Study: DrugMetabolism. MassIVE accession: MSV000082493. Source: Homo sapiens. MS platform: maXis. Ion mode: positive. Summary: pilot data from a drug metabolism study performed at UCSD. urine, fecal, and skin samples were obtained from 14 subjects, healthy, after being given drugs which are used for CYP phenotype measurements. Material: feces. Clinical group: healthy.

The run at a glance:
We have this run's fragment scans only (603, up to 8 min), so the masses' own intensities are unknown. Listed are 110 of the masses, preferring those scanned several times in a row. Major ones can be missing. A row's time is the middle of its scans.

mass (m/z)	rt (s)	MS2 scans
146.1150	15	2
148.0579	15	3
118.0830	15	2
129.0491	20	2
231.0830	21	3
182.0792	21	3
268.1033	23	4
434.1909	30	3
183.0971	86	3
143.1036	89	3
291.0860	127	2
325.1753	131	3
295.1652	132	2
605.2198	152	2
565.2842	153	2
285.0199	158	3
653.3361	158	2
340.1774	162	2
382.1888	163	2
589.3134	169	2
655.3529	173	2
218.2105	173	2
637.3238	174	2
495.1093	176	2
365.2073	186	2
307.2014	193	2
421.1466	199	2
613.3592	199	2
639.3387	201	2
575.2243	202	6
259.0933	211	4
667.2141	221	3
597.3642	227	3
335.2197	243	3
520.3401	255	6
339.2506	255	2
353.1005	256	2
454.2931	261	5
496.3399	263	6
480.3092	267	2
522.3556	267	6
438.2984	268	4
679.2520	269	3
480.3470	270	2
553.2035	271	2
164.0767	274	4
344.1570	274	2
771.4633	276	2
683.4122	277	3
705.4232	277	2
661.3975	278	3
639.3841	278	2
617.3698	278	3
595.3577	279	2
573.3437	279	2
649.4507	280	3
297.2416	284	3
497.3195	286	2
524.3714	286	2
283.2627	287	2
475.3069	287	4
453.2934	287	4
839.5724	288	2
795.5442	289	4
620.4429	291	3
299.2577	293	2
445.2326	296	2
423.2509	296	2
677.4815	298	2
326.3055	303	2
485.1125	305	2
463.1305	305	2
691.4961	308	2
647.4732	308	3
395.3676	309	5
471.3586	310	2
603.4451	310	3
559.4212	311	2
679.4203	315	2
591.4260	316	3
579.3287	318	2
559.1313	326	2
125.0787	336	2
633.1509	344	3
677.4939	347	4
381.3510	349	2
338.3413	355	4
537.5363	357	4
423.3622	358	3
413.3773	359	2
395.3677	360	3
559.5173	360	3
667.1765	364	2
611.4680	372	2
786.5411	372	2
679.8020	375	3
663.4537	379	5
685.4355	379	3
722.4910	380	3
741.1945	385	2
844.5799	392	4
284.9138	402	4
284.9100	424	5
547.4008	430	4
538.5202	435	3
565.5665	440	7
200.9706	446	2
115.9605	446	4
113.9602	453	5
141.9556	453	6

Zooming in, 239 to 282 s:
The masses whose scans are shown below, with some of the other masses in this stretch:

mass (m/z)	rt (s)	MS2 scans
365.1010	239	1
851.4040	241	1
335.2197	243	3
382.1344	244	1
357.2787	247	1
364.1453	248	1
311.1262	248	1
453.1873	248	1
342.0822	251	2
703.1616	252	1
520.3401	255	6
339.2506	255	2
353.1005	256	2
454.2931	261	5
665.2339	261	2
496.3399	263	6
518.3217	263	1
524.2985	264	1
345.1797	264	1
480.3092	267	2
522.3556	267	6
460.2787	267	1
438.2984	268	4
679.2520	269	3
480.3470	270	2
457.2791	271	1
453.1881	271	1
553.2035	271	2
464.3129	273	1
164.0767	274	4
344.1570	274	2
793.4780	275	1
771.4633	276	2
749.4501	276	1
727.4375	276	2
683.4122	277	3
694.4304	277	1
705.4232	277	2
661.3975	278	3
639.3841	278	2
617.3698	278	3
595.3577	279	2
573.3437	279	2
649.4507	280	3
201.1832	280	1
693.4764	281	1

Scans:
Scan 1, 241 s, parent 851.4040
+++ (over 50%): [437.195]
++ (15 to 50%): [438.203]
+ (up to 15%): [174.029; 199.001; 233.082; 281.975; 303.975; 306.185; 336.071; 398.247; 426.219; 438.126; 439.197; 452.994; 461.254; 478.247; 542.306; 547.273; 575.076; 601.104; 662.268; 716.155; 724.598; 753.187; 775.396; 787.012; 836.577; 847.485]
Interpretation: Tentative composition C48H60NaO12+. This scan alone may not settle the call. Estimated probability 0.76.
Fragment ions: 233.082 = C13H13O4+

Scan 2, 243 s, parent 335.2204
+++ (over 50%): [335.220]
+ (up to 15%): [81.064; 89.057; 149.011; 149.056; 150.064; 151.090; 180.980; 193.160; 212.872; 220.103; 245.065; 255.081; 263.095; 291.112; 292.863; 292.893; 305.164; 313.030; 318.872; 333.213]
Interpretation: Tentative composition C18H32NaO4+. This scan alone may not settle the call.

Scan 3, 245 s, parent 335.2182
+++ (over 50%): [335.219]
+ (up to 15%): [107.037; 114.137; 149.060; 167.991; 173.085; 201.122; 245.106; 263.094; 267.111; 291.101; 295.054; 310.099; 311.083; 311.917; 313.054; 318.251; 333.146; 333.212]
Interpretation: Tentative composition C18H32NaO4+. This scan alone may not settle the call.

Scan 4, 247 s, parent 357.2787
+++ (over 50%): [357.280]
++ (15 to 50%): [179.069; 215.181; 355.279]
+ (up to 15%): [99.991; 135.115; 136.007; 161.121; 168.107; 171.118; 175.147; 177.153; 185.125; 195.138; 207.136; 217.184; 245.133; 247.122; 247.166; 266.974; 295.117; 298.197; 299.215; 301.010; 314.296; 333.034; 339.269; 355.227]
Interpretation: Tentative composition C24H37O2+.

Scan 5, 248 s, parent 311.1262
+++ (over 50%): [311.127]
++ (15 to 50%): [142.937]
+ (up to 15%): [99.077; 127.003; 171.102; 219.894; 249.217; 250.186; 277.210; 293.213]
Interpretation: Tentative composition C19H19O4+. The call may need more than this one scan.

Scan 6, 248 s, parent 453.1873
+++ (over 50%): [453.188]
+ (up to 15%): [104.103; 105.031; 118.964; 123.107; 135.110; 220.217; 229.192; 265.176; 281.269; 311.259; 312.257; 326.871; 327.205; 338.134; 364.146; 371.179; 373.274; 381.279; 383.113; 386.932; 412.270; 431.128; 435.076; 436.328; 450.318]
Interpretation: Tentative composition C24H30NaO7+. Another ion of the same compound would help confirm this.

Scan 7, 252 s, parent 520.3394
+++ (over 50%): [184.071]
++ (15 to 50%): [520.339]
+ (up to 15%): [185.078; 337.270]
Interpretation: Ion C26H51NO7P+, likely [M+H]+ of C26H50NO7P; structure open. Estimated probability 0.92. Likely class: Glycerophospholipids.
Fragment ions: 184.071 = C5H15NO4P+; 337.270 = C21H37O3+; 520.339 = precursor

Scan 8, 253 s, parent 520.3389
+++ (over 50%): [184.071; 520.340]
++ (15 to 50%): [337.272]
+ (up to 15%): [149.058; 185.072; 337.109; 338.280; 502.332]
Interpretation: Ion C26H51NO7P+, likely [M+H]+ of C26H50NO7P; structure open. Estimated probability 0.95. Likely class: Glycerophospholipids.
Fragment ions: 184.071 = C5H15NO4P+; 337.272 = C21H37O3+; 520.340 = precursor

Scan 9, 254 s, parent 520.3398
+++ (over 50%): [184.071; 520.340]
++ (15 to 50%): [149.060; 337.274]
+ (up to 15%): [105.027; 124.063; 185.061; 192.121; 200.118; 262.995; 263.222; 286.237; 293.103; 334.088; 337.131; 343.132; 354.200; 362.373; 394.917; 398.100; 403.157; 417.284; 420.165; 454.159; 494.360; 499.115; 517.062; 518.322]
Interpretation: A weak lead: LPC 18:2, C26H50NO7P, [M+H]+. Estimated probability 0.58.
Fragment ions: 149.060 = C9H9O2+; 184.071 = C5H15NO4P+; 192.121 = C8H18NO4+; 263.222 = C14H31O4+; 286.237 = C16H32NO3+; 337.274 = C21H37O3+; 354.200 = C15H33NO6P+; 362.373 = C25H48N+; 520.340 = precursor

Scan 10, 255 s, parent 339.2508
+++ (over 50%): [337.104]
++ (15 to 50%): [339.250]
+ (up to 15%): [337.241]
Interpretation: Tentative composition C18H36NaO4+. This scan alone may not settle the call. Much of the strong signal is not assigned to this ion.

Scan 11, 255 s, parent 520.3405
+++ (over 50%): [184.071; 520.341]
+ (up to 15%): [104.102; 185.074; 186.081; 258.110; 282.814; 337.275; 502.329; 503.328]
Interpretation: Ion C26H51NO7P+, likely [M+H]+ of C26H50NO7P; structure open. Estimated probability 0.94. Likely class: Glycerophospholipids.
Fragment ions: 184.071 = C5H15NO4P+; 502.329 = C26H49NO6P+ loss of H2O; 520.341 = precursor

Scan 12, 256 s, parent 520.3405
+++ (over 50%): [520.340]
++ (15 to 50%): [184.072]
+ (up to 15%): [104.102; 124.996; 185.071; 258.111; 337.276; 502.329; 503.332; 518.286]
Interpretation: Ion C26H51NO7P+, likely [M+H]+ of C26H50NO7P; structure open. Estimated probability 0.92. Likely class: Glycerophospholipids.
Fragment ions: 184.072 = C5H15NO4P+; 502.329 = C26H49NO6P+ loss of H2O; 520.340 = precursor

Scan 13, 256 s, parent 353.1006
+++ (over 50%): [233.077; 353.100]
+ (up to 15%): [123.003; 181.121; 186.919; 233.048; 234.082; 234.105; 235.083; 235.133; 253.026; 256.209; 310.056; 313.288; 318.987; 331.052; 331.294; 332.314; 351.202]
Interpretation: Ion C18H18NaO6+, likely [M+Na]+ of C18H18O6; structure open. This scan alone may not settle the call. Estimated probability 0.83.
Structure candidates for C18H18O6 [M+Na]+, most likely first: O=C(OCCOCCOC(=O)c1ccccc1O)c1ccccc1 (in silico) (0.18); something else (0.82)

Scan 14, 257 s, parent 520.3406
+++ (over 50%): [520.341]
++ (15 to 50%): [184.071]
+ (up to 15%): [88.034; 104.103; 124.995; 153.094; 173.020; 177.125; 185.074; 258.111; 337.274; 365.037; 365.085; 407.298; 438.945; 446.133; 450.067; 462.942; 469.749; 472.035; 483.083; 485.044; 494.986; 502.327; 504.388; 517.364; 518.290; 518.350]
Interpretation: A weak lead: LPC 18:2, C26H50NO7P, [M+H]+. Estimated probability 0.56.
Fragment ions: 173.020 = C3H10O6P+; 177.125 = C12H17O+; 184.071 = C5H15NO4P+; 337.274 = C21H37O3+; 502.327 = C26H49NO6P+ loss of H2O; 520.341 = precursor

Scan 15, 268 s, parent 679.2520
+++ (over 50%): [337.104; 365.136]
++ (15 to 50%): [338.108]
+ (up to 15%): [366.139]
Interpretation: Formula candidates: C40H39O10+, score 0.14.

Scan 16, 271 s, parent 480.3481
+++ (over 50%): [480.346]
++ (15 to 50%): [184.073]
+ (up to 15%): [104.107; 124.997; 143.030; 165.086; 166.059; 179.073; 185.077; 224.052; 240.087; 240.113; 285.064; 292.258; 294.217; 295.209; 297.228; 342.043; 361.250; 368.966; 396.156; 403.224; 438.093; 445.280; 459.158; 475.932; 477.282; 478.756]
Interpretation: Ion formula C24H51NO6P+; adduct and structure open. This scan alone may not settle the call.

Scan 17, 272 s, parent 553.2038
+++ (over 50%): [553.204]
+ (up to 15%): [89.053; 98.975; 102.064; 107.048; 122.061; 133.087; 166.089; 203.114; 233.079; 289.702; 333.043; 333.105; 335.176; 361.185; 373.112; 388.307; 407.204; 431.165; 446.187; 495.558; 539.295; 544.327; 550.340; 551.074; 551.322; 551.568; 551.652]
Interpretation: Small ions: 102.064 C3H8N3O+.

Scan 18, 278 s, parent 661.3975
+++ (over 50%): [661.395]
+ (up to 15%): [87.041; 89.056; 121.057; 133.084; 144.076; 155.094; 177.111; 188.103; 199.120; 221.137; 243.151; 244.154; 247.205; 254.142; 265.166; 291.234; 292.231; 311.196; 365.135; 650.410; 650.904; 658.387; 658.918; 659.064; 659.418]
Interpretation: Tentative composition C30H61O15+.

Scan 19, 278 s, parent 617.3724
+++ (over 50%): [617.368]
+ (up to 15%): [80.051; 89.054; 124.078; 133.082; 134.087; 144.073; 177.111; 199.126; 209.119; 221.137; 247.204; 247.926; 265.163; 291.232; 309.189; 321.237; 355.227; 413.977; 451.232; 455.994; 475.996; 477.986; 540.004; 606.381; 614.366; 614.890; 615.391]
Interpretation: Tentative composition C28H57O14+. This scan alone may not settle the call.

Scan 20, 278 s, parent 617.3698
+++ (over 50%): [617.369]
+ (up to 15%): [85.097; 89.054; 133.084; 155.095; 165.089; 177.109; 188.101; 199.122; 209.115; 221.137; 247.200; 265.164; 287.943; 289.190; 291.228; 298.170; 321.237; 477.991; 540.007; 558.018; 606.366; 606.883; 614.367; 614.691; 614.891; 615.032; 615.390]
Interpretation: Tentative composition C28H57O14+. This scan alone may not settle the call.

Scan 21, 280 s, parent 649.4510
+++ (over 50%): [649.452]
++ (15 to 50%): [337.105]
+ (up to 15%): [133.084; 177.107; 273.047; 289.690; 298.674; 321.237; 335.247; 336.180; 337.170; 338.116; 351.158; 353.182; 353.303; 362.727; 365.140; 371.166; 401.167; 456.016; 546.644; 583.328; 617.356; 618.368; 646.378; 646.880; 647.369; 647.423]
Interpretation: Tentative composition C32H66NaO11+. Another ion of the same compound would help confirm this.

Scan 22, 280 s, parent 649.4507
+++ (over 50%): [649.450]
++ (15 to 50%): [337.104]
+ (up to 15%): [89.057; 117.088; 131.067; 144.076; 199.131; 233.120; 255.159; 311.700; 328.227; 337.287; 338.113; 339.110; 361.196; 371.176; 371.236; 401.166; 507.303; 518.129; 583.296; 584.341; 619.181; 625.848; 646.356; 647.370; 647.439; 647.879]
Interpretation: Tentative composition C32H66NaO11+. Another ion of the same compound would help confirm this.

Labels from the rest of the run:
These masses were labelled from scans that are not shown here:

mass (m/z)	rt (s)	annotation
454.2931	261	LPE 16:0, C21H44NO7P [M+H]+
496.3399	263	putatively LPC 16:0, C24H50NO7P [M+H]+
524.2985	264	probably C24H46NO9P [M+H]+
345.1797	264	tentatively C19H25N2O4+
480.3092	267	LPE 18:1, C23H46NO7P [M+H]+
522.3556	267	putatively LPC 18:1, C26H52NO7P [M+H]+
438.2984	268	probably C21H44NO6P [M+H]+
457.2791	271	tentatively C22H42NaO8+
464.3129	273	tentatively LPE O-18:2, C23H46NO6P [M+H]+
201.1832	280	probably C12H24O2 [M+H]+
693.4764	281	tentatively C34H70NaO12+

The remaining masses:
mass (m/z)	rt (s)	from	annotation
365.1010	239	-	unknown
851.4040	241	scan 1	tentatively C48H60NaO12+
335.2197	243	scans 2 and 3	tentatively C18H32NaO4+
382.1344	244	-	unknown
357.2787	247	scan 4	tentatively C24H37O2+
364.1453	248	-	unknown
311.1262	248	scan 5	tentatively C19H19O4+
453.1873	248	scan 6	tentatively C24H30NaO7+
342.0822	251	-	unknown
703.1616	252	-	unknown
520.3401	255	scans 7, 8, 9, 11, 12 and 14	tentatively LPC 18:2, C26H50NO7P [M+H]+
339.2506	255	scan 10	tentatively C18H36NaO4+ (the spectrum may be mixed)
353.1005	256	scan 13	probably C18H18O6 [M+Na]+
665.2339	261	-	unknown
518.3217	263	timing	probably [M+Na]+ of the molecule that gives 496.3399 (putatively LPC 16:0)
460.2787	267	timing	probably [M+Na]+ of the molecule that gives 438.2984 (C21H44NO6P)
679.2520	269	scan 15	unknown
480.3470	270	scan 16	probably C24H51NO6P+
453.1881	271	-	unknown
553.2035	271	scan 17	unknown
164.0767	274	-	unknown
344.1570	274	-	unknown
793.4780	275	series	probably a PEG-type polymer or detergent, one of a series with steps of C2H4O
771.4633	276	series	probably a PEG-type polymer or detergent, one of a series with steps of C2H4O
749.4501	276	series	probably a PEG-type polymer or detergent, one of a series with steps of C2H4O
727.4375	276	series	probably a PEG-type polymer or detergent, one of a series with steps of C2H4O
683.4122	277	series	probably a PEG-type polymer or detergent, one of a series with steps of C2H4O
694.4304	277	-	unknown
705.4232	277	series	probably a PEG-type polymer or detergent, one of a series with steps of C2H4O
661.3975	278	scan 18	tentatively C30H61O15+, in a PEG-type series, so probably a contaminant
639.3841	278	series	probably a PEG-type polymer or detergent, one of a series with steps of C2H4O
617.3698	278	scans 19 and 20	tentatively C28H57O14+, in a PEG-type series, so probably a contaminant
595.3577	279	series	probably a PEG-type polymer or detergent, one of a series with steps of C2H4O
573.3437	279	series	probably a PEG-type polymer or detergent, one of a series with steps of C2H4O
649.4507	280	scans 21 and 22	tentatively C32H66NaO11+

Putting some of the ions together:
- At 263 s, 2 masses probably come from one molecule, putatively LPC 16:0 (C24H50NO7P): 496.3399 [M+H]+ and 518.3217 [M+Na]+.
- At 268 s, 2 masses probably come from one molecule, C21H44NO6P: 438.2984 [M+H]+ and 460.2787 [M+Na]+.